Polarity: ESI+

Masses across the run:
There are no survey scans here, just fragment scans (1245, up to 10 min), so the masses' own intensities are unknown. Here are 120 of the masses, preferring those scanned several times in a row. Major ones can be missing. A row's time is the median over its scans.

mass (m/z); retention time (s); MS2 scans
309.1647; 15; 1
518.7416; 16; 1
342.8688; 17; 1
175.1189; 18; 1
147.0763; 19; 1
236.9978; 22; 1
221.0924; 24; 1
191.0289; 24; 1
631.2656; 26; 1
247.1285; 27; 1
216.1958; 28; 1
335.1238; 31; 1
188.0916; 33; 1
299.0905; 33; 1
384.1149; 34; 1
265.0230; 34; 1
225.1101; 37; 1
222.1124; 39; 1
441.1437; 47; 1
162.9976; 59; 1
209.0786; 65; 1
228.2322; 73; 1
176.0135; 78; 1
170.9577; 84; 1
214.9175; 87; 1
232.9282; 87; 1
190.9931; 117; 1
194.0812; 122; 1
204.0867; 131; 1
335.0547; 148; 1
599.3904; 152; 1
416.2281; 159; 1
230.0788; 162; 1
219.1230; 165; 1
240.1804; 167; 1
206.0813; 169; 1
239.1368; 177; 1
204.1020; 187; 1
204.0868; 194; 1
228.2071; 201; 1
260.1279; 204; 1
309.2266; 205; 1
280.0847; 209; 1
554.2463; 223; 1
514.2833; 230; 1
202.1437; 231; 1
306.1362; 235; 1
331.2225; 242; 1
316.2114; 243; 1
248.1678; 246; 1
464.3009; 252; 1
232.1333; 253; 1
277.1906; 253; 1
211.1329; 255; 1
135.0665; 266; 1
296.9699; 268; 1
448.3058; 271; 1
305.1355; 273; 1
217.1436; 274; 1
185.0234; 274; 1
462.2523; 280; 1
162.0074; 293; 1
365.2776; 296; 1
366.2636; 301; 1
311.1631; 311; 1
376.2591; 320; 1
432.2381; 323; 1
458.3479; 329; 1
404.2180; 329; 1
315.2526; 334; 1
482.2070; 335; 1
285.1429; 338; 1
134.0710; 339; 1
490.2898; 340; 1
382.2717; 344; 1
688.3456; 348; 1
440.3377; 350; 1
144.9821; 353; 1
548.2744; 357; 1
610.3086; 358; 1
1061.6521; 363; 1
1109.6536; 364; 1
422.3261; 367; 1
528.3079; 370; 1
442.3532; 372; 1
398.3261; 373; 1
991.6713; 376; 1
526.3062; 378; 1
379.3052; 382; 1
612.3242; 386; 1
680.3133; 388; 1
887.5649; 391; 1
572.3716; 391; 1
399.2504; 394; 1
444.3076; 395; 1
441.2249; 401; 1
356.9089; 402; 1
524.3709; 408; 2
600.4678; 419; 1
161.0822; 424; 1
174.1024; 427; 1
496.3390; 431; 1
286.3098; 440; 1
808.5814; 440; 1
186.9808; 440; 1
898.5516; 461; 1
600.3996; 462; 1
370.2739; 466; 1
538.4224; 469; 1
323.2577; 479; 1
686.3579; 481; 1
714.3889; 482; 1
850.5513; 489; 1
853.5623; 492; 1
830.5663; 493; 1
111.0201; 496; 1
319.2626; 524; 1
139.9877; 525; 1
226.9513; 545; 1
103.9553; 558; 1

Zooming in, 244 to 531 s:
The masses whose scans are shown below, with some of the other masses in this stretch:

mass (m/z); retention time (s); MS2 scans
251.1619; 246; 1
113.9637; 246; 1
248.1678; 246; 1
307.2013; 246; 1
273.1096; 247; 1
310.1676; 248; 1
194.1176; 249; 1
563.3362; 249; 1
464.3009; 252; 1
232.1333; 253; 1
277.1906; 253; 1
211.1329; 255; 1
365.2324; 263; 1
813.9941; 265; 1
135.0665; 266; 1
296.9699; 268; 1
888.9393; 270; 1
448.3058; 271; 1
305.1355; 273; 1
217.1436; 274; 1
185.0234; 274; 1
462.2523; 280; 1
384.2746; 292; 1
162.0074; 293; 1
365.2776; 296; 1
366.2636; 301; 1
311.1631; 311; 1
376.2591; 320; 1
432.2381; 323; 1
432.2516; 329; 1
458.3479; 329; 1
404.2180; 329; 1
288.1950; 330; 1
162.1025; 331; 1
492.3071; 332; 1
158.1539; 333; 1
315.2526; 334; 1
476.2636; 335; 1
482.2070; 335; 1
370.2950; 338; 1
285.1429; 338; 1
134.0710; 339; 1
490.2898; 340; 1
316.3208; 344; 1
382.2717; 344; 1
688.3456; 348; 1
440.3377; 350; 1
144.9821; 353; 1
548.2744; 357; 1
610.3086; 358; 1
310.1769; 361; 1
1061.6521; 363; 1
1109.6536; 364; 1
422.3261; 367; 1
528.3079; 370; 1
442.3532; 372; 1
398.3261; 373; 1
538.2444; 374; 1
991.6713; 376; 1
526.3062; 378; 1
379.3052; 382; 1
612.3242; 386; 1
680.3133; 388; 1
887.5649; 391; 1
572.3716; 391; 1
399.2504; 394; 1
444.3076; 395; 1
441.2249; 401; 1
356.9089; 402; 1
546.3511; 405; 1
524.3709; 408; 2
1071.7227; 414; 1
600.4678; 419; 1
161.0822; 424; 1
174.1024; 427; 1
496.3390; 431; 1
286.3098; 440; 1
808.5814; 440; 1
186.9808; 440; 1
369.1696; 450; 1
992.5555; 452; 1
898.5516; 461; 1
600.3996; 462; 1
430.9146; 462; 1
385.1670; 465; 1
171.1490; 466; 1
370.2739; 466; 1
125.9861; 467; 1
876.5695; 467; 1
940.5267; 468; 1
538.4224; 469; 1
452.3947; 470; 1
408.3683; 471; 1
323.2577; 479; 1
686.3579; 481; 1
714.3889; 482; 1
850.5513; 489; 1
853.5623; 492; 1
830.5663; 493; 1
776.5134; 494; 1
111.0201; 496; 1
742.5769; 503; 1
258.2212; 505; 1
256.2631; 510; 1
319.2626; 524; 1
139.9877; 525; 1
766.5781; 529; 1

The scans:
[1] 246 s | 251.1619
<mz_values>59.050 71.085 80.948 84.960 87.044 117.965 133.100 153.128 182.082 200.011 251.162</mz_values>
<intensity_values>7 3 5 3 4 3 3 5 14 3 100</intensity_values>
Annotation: Composition C13H24NaO3+; not identified further. Another ion of the same compound would help confirm this.

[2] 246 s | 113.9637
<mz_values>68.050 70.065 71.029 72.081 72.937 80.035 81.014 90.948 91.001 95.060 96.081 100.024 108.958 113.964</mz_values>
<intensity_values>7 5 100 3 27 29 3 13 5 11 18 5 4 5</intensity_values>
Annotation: Reads as iron adduct ion (FeC2H4NO+). This scan alone may not settle the call. (p = 0.95)

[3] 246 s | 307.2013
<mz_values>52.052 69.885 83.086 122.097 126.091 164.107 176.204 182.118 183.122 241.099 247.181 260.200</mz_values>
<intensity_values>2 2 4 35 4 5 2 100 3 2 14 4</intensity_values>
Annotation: Best ion formula, uncertain: C17H27N2O3+. (p = 0.51).
Peak assignments:
- 247.181: C15H23N2O+ (loss of C2H4O2)
- 182.118: C10H16NO2+ (loss of C7H11NO)
- 164.107: C10H14NO+ (loss of C7H13NO2)
- 122.097: C8H12N+ (loss of C9H15NO3)
- 83.086: C6H11+

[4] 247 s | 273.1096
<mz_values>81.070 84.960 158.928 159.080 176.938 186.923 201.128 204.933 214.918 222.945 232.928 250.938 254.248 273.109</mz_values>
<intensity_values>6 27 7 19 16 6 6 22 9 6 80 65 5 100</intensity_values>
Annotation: Reads as inorganic or metal-containing ion. This scan alone may not settle the call. (p = 0.78)

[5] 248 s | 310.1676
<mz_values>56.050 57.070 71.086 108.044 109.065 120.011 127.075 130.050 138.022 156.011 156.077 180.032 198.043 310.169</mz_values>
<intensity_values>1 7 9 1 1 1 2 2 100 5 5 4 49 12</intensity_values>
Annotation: Ranked ion formulas (unconfirmed): C13H28NO5S+ 0.77; C16H25ClN3O+ 0.16. Top candidate: [M+H]+ of C13H27NO5S. If C13H28NO5S+: fragments: 198.043 C5H12NO5S+, 180.032 C5H10NO4S+, 156.011 C6H6NO2S+, 138.022 C3H8NO3S+, 71.086 C5H11+, 57.070 C4H9+. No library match.

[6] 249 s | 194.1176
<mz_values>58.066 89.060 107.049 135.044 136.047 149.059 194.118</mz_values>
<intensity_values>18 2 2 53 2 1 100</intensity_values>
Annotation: Tentatively (4-carboxyphenyl)methyl-trimethylazanium, C[N+](C)(C)Cc1ccc(C(=O)O)cc1 (C11H16NO2, [M]+). (p = 0.58).
Peak assignments:
- 194.118: C11H16NO2+ (precursor)
- 135.044: C8H7O2+ (loss of C3H9N)
- 107.049: C7H7O+ (loss of C4H9NO)
- 58.066: C3H8N+ (loss of C8H8O2)
Candidates for C11H16NO2 [M]+, with the chance of each:
- (4-carboxyphenyl)methyl-trimethylazanium, C[N+](C)(C)Cc1ccc(C(=O)O)cc1, p=0.58
- (3-carboxyphenyl)methyl-trimethylazanium, C[N+](C)(C)Cc1cccc(C(=O)O)c1, p=0.06
- something else, p=0.36

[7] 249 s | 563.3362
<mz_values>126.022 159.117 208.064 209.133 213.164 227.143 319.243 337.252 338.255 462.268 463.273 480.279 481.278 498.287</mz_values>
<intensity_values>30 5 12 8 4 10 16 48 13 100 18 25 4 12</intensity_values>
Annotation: Ion C27H51N2O8S+, likely [M+NH4]+ of C27H47NO8S; structure open. (p = 0.82). Class: Steroids and steroid derivatives.
Peak assignments:
- 498.287: C26H44NO6S+
- 480.279: C26H42NO5S+
- 462.268: C26H40NO4S+
- 227.143: C16H19O+
- 208.064: C7H14NO4S+
- 159.117: C12H15+
- 126.022: C2H8NO3S+
Candidates for C27H47NO8S [M+NH4]+, with the chance of each:
- CC(CCC(=O)NCCS(=O)(=O)O)C1CCC2C3C(O)CC4CC(OCO)CCC4(C)C3CC(O)C12C (in silico), p=0.11
- CC(CCC(=O)NCCS(=O)(=O)O)C1CCC2C3C(OCO)CC4CC(O)CCC4(C)C3CC(O)C12C (in silico), p=0.03
- something else, p=0.86

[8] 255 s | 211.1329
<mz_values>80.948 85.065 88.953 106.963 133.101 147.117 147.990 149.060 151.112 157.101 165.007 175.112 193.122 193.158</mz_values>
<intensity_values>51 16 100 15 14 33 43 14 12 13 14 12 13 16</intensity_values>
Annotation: Ion C12H19O3+, likely [M+H]+ of C12H18O3; structure open. Some main peaks are unassigned, so the spectrum may be mixed.

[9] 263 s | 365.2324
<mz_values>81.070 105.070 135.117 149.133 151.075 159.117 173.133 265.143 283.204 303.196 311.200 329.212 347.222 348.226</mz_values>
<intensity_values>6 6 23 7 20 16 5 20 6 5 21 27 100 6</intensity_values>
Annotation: Composition C21H33O5+; not identified further. (p = 1.00).
Peak assignments:
- 347.222: C21H31O4+ (loss of H2O)
- 329.212: C21H29O3+ (loss of 2 H2O)
- 311.200: C21H27O2+ (loss of 3 H2O)
- 303.196: C19H27O3+ (loss of C2H6O2)
- 265.143: C15H21O4+ (loss of C6H12O)
- 173.133: C13H17+ (loss of C8H16O5)
- 159.117: C12H15+
- 151.075: C9H11O2+
- 149.133: C11H17+
- 135.117: C10H15+
- 105.070: C8H9+
- 81.070: C6H9+

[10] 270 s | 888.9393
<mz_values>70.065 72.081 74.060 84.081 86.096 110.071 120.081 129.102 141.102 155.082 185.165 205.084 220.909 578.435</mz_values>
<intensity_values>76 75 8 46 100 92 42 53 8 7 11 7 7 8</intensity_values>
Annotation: Small ions: 155.082 C7H11N2O2+, 141.102 C7H13N2O+, 120.081 C8H10N+, 110.071 C5H8N3+, 86.096 C5H12N+, 84.081 C5H10N+, 74.060 C3H8NO+, 72.081 C4H10N+, 70.065 C4H8N+. Possible markers: 120.081 (phenylalanine immonium), 110.071 (histidine immonium), 86.096 (leucine or isoleucine immonium). Formula: undetermined. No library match.

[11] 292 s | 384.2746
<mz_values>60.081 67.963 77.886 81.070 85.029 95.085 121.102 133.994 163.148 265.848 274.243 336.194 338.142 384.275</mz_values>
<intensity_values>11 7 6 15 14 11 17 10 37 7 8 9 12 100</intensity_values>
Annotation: Best ion formula, uncertain: C21H38NO5+. (p = 0.85).
Peak assignments:
- 384.275: C21H38NO5+ (precursor)
- 163.148: C12H19+
- 121.102: C9H13+
- 95.085: C7H11+
- 85.029: C4H5O2+
- 81.070: C6H9+
- 60.081: C3H10N+

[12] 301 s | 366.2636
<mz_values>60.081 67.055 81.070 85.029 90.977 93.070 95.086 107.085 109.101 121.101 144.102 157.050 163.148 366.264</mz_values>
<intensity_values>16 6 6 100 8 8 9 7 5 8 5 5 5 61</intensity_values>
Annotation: Fragments are those of a acylcarnitine. Mass fits CAR 14:3, C21H35NO4, as [M+H]+.
Peak assignments:
- 366.264: C21H36NO4+ (precursor)
- 163.148: C12H19+
- 157.050: C7H9O4+
- 144.102: C7H14NO2+
- 121.101: C9H13+
- 109.101: C8H13+
- 107.085: C8H11+
- 95.086: C7H11+
- 93.070: C7H9+
- 85.029: C4H5O2+
- 81.070: C6H9+
- 67.055: C5H7+
- 60.081: C3H10N+

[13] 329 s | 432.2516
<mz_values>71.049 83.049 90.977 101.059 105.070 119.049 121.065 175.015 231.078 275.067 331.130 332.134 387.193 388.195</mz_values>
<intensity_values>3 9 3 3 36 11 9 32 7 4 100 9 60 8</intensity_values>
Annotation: Neutral losses: C2H7N to 387.193. Small ions: 121.065 C8H9O+, 105.070 C8H9+, 83.049 C5H7O+. Ranked ion formulas (unconfirmed): C21H39NO6P+ 0.20. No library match.

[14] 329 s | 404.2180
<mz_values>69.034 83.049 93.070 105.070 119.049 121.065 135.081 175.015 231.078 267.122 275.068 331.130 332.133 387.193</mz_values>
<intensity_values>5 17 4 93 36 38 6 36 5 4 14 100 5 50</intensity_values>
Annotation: Best ion formula, uncertain: C21H30N3O5+. Another ion of the same compound would help confirm this. (p = 0.56).
Peak assignments:
- 387.193: C21H27N2O5+ (loss of NH3)
- 331.130: C17H19N2O5+ (loss of C4H11N)
- 267.122: C14H19O5+ (loss of C7H11N3)
- 135.081: C9H11O+
- 121.065: C8H9O+
- 119.049: C8H7O+
- 105.070: C8H9+
- 93.070: C7H9+
- 83.049: C5H7O+
- 69.034: C4H5O+

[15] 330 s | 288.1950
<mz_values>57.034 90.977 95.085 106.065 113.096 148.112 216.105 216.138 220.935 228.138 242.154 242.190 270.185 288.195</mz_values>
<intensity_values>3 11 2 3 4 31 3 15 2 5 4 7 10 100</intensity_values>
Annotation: Neutral losses: H2O to 270.185, CH2O2 to 242.190, C2H6O to 242.154. Small ions: 148.112 C10H14N+, 113.096 C7H13O+, 106.065 C7H8N+, 95.085 C7H11+, 57.034 C3H5O+. Formula: undetermined. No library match.

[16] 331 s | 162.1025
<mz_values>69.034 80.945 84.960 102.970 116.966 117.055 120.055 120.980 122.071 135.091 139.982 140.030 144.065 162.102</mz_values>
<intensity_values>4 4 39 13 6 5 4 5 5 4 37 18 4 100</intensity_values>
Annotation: Reads as inorganic or metal-containing ion. This scan alone may not settle the call. (p = 0.78)

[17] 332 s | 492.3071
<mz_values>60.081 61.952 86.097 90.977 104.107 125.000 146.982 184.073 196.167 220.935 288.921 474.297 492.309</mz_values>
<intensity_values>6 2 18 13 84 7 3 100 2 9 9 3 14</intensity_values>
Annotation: A weak lead: LPC 16:2, C24H46NO7P, [M+H]+. (p = 0.66).
Peak assignments:
- 492.309: C24H47NO7P+ (precursor)
- 184.073: C5H15NO4P+
- 125.000: C2H6O4P+
- 104.107: C5H14NO+
- 86.097: C5H12N+
- 60.081: C3H10N+

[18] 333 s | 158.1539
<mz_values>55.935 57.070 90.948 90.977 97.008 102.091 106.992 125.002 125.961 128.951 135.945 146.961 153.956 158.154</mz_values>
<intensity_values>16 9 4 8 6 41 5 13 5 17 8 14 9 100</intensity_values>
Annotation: Ion C9H20NO+, likely [M+H]+ of C9H19NO; structure open.

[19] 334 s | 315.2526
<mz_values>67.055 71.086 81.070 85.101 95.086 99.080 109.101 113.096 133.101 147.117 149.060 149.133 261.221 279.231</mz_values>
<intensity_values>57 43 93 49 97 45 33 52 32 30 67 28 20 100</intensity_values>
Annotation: Ion C18H35O4+, likely [M+H]+ of C18H34O4; structure open. (p = 0.93). Class: Fatty Acyls.
Peak assignments:
- 279.231: C18H31O2+ (loss of 2 H2O)
- 261.221: C18H29O+ (loss of 3 H2O)
- 149.133: C11H17+
- 147.117: C11H15+
- 133.101: C10H13+
- 113.096: C7H13O+
- 109.101: C8H13+
- 99.080: C6H11O+
- 95.086: C7H11+
- 85.101: C6H13+
- 81.070: C6H9+
- 71.086: C5H11+
- 67.055: C5H7+

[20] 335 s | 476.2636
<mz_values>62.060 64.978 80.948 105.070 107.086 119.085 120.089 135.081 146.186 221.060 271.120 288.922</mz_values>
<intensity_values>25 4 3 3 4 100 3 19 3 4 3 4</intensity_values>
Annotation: Ranked ion formulas (unconfirmed): C26H38NO7+ 0.71. If C26H38NO7+: peaks explained: 135.081 C9H11O+, 119.085 C9H11+, 107.086 C8H11+. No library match.

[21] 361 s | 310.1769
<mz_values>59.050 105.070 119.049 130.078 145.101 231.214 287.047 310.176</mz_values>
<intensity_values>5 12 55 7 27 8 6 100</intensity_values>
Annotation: Best ion formula, uncertain: C18H25NNaO2+. This scan alone may not settle the call. (p = 0.69).
Peak assignments:
- 310.176: C18H25NNaO2+ (precursor)
- 145.101: C11H13+ (loss of C7H12NNaO2)
- 130.078: C10H10+•
- 119.049: C8H7O+ (loss of C10H18NNaO)
- 105.070: C8H9+
- 59.050: C3H7O+
Candidates for C18H25NO2 [M+Na]+, with the chance of each:
- Moxazocine, COC1C2Cc3ccc(O)cc3C1(C)CCN2CC1CC1, p=0.20
- something else, p=0.80

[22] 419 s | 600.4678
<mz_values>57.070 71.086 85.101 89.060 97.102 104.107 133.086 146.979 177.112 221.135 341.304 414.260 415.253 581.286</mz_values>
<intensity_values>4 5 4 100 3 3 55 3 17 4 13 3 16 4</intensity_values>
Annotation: [M+NH4]+ of C30H62O10; probably Polidocanol, CCCCCCCCCCCCOCCOCCOCCOCCOCCOCCOCCOCCOCCO or a near isomer. (p = 0.85). Class: Organooxygen compounds.
Peak assignments:
- 415.253: C18H39O10+ (loss of C12H27N)
- 177.112: C8H17O4+
- 133.086: C6H13O3+
- 89.060: C4H9O2+
- 85.101: C6H13+
- 71.086: C5H11+
- 57.070: C4H9+

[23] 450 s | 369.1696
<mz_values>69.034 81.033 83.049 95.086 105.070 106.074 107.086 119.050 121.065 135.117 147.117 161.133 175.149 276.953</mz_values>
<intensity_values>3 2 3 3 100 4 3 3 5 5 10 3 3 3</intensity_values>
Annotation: Composition C22H25O5+; not identified further. (p = 0.97).
Peak assignments:
- 147.117: C11H15+
- 135.117: C10H15+
- 121.065: C8H9O+
- 105.070: C8H9+
Candidates for C22H24O5 [M+H]+, with the chance of each:
- Cc1ccc(C2OCC3OC4COC(c5ccc(C)cc5)OC4C3O2)cc1 (in silico), p=0.07
- Cc1ccc(COC2COC3C(OC(=O)c4ccc(C)cc4)COC23)cc1, p=0.06
- Cc1ccc(C2OCC3OCC4OC(c5ccc(C)cc5)OC4C3O2)cc1 (in silico), p=0.03
- something else, p=0.84

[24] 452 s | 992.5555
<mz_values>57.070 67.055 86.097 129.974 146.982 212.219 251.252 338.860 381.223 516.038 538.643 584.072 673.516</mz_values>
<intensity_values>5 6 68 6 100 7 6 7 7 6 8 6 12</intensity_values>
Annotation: Small ions: 86.097 C5H12N+, 67.055 C5H7+, 57.070 C4H9+. Possible markers: 86.097 (leucine or isoleucine immonium). Formula: undetermined. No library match.

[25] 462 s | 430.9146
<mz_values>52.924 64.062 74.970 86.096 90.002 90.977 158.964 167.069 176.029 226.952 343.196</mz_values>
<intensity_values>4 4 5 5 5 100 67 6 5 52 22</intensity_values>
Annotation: Reads as salt cluster ion. (p = 0.84)

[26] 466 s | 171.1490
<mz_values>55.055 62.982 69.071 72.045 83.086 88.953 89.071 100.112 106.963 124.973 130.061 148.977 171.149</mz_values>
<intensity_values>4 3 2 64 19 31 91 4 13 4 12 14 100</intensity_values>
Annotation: Tentatively 3-Cyclohexyl-1,1-dimethylurea, CN(C)C(=O)NC1CCCCC1 (C9H18N2O, [M+H]+). (p = 0.55).
Peak assignments:
- 171.149: C9H19N2O+ (precursor)
- 100.112: C6H14N+ (loss of C3H5NO)
- 89.071: C3H9N2O+ (loss of C6H10)
- 83.086: C6H11+ (loss of C3H8N2O)
- 72.045: C3H6NO+ (loss of C6H13N)
- 55.055: C4H7+ (loss of C5H12N2O)
Candidates for C9H18N2O [M+H]+, with the chance of each:
- 3-Cyclohexyl-1,1-dimethylurea, CN(C)C(=O)NC1CCCCC1, p=0.55
- something else, p=0.45

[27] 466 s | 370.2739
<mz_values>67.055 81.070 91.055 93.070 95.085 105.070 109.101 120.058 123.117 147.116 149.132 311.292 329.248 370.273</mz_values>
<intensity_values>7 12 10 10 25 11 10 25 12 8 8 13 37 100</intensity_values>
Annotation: Best ion formula, uncertain: C24H36NO2+. Another ion of the same compound would help confirm this. (p = 0.87).
Peak assignments:
- 370.273: C24H36NO2+ (precursor)
- 329.248: C22H33O2+ (loss of C2H3N)
- 149.132: C11H17+
- 147.116: C11H15+
- 123.117: C9H15+
- 120.058: C8H8O+•
- 109.101: C8H13+
- 105.070: C8H9+
- 95.085: C7H11+
- 93.070: C7H9+
- 91.055: C7H7+
- 81.070: C6H9+
- 67.055: C5H7+

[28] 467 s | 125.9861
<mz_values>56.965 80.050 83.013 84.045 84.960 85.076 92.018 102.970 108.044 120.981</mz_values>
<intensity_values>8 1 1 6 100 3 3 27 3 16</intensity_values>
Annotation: Reads as calcium adduct ion (CaC3H4NO2+). (p = 0.65)

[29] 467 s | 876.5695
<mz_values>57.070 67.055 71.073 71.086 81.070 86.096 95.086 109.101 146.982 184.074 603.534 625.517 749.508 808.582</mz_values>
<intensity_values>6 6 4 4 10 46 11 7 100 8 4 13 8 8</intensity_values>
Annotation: Small ions: 109.101 C8H13+, 95.086 C7H11+, 86.096 C5H12N+, 81.070 C6H9+, 67.055 C5H7+, 57.070 C4H9+. Formula: undetermined. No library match.

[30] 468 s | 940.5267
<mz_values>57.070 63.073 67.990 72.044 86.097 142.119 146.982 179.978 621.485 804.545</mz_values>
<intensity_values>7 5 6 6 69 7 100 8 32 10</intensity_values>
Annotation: Small ions: 86.097 C5H12N+, 72.044 C3H6NO+, 57.070 C4H9+. Possible markers: 86.097 (leucine or isoleucine immonium). Formula: undetermined. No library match.

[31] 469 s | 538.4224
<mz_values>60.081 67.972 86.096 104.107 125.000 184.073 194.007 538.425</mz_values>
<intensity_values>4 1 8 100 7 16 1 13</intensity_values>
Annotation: Ion C28H61NO6P+, likely [M+H]+ of C28H60NO6P; structure open. (p = 0.88). Class: Glycerophospholipids.
Peak assignments:
- 538.425: C28H61NO6P+ (precursor)
- 184.073: C5H15NO4P+
- 125.000: C2H6O4P+
- 104.107: C5H14NO+
- 86.096: C5H12N+

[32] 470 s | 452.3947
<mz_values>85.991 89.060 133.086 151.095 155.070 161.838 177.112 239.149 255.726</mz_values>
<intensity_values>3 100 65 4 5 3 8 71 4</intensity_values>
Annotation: [M+NH4]+ of C24H50O6; a weak lead is CCCCCCCCCCCCCCOCCOCCOCCOCCOCCO or something close to it. (p = 0.57). Class: Organooxygen compounds.
Peak assignments:
- 239.149: C10H23O6+
- 155.070: C8H11O3+

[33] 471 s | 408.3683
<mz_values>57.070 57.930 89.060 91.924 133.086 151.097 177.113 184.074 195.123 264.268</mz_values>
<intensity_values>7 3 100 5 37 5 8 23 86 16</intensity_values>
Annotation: [M+NH4]+ of C22H46O5; a weak lead is 2-[2-[2-(2-tetradecoxyethoxy)ethoxy]ethoxy]ethanol, CCCCCCCCCCCCCCOCCOCCOCCOCCO or something close to it. (p = 0.63). Class: Organooxygen compounds.
Peak assignments:
- 195.123: C8H19O5+
- 151.097: C6H15O4+
- 57.070: C4H9+

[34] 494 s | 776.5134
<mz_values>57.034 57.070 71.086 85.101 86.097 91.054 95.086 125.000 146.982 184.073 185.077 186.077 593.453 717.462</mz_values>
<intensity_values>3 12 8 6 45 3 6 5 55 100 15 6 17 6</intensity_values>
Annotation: Small ions: 95.086 C7H11+, 86.097 C5H12N+, 85.101 C6H13+, 71.086 C5H11+, 57.070 C4H9+. Formula: undetermined. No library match.

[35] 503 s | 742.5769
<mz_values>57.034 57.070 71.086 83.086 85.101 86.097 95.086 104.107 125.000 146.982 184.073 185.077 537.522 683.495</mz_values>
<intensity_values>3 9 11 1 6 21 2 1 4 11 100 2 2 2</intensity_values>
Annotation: Ion C42H81NO7P+, likely [M+H]+ of C42H80NO7P; structure open. (p = 0.97). Class: Glycerophospholipids.
Peak assignments:
- 184.073: C5H15NO4P+
- 86.097: C5H12N+
- 85.101: C6H13+
- 71.086: C5H11+
- 57.070: C4H9+

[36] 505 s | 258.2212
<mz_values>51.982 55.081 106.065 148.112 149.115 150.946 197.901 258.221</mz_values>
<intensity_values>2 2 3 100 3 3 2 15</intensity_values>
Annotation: Ion C18H28N+, likely [M+H]+ of C18H27N; structure open. (p = 0.95).
Peak assignments:
- 258.221: C18H28N+ (precursor)
- 148.112: C10H14N+ (loss of C8H14)

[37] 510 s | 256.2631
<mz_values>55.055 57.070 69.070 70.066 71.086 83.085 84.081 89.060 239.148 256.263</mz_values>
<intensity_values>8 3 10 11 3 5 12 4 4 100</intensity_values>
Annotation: Best ion formula, uncertain: C16H34NO+. (p = 0.79).
Peak assignments:
- 256.263: C16H34NO+ (precursor)
- 84.081: C5H10N+ (loss of C11H24O)
- 83.085: C6H11+ (loss of C10H23NO)
- 71.086: C5H11+ (loss of C11H23NO)
- 70.066: C4H8N+ (loss of C12H26O)
- 69.070: C5H9+ (loss of C11H25NO)
- 57.070: C4H9+ (loss of C12H25NO)
- 55.055: C4H7+

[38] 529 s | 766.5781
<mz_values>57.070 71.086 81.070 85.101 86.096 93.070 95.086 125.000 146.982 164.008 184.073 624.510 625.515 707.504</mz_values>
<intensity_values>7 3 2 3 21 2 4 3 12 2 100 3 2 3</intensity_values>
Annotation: Composition C44H81NO7P+; not identified further. (p = 1.00). Class: Glycerophospholipids.
Peak assignments:
- 184.073: C5H15NO4P+
- 86.096: C5H12N+
- 57.070: C4H9+

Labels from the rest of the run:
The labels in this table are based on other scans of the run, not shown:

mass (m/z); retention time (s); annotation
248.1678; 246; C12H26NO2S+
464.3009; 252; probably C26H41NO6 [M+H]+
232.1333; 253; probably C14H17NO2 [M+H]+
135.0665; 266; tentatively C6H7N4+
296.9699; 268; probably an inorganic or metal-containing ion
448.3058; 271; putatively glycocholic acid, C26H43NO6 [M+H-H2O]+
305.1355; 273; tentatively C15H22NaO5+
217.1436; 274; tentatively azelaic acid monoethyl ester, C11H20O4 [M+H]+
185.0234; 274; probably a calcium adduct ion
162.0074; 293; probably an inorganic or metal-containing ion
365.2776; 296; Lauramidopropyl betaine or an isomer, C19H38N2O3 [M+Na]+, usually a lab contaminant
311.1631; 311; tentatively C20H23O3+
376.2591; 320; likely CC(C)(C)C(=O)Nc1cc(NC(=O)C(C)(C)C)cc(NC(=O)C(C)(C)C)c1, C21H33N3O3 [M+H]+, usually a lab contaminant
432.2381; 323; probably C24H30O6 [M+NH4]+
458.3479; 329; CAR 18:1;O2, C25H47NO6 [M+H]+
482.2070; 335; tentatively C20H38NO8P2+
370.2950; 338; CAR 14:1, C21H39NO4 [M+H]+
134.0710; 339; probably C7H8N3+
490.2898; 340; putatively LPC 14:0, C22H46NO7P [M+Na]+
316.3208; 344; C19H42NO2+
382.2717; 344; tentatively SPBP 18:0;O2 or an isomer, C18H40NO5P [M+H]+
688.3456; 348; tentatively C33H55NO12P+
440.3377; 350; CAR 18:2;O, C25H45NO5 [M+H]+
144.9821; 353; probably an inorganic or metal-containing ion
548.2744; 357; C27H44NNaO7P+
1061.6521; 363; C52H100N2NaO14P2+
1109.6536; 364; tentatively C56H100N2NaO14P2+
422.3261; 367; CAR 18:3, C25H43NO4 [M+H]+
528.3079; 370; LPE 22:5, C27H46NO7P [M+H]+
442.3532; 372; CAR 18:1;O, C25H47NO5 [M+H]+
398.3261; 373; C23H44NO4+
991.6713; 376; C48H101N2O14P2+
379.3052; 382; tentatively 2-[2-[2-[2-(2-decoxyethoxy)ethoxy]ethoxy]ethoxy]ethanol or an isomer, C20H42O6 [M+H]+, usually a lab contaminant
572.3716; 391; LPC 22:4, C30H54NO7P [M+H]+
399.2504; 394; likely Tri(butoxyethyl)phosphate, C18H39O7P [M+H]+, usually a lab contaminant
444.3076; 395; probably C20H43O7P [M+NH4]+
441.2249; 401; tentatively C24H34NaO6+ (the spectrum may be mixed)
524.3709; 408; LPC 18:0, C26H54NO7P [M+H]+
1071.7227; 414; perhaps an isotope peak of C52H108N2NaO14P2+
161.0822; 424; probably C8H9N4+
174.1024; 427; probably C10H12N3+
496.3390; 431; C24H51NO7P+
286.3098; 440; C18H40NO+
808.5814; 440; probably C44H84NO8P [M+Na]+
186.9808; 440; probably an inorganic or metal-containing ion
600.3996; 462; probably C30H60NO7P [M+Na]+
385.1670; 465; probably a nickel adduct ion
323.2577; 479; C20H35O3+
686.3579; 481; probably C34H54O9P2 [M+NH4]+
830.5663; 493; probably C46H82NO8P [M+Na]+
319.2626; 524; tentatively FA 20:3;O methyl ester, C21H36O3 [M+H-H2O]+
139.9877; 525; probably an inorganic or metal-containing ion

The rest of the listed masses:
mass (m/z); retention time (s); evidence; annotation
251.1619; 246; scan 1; probably C13H24NaO3+
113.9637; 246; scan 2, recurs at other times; probably an iron adduct ion (perhaps background, or a peak's tail)
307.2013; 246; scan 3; tentatively C17H27N2O3+
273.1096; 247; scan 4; probably an inorganic or metal-containing ion
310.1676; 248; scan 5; no label
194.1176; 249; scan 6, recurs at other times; tentatively (4-carboxyphenyl)methyl-trimethylazanium, C11H16NO2 [M]+, usually a lab contaminant (perhaps background, or a peak's tail)
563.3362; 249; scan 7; probably C27H47NO8S [M+NH4]+
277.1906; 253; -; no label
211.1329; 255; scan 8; probably C12H18O3 [M+H]+ (the spectrum may be mixed)
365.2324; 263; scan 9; C21H33O5+
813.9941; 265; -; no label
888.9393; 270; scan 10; no label
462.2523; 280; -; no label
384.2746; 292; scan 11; tentatively C21H38NO5+
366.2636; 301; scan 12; CAR 14:3, C21H35NO4 [M+H]+
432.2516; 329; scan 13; no label
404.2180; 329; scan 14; tentatively C21H30N3O5+
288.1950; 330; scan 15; no label
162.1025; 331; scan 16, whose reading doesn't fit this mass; no label
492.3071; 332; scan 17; tentatively LPC 16:2, C24H46NO7P [M+H]+
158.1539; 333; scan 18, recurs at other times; probably C9H19NO [M+H]+ (perhaps background, or a peak's tail)
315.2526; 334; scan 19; probably C18H34O4 [M+H]+
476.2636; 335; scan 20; no label
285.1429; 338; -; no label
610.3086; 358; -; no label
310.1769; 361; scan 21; tentatively C18H25NNaO2+
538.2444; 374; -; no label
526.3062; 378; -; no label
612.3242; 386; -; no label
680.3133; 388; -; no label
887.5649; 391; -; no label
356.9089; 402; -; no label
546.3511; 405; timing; probably [M+Na]+ of the molecule that gives 524.3709 (LPC 18:0)
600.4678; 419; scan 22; likely Polidocanol or an isomer, C30H62O10 [M+NH4]+, usually a lab contaminant
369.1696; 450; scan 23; C22H25O5+
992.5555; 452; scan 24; no label
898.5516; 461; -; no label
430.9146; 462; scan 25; probably a salt cluster ion
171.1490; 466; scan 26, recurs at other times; tentatively 3-Cyclohexyl-1,1-dimethylurea, C9H18N2O [M+H]+ (perhaps background, or a peak's tail)
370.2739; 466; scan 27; tentatively C24H36NO2+
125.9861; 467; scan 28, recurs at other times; probably a calcium adduct ion (perhaps background, or a peak's tail)
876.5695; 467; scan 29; no label
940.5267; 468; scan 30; no label
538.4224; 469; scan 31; probably C28H60NO6P [M+H]+
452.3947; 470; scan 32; tentatively CCCCCCCCCCCCCCOCCOCCOCCOCCOCCO or an isomer, C24H50O6 [M+NH4]+, usually a lab contaminant
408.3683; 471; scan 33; tentatively 2-[2-[2-(2-tetradecoxyethoxy)ethoxy]ethoxy]ethanol or an isomer, C22H46O5 [M+NH4]+, usually a lab contaminant
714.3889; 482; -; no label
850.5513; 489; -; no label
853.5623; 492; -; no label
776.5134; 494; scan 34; no label
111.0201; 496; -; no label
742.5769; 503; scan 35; probably C42H80NO7P [M+H]+
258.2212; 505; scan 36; probably C18H27N [M+H]+
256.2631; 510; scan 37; tentatively C16H34NO+
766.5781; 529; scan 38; C44H81NO7P+

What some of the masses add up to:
- At 408 s, 2 masses probably come from one molecule, LPC 18:0 (C26H54NO7P): 524.3709 [M+H]+ and 546.3511 [M+Na]+.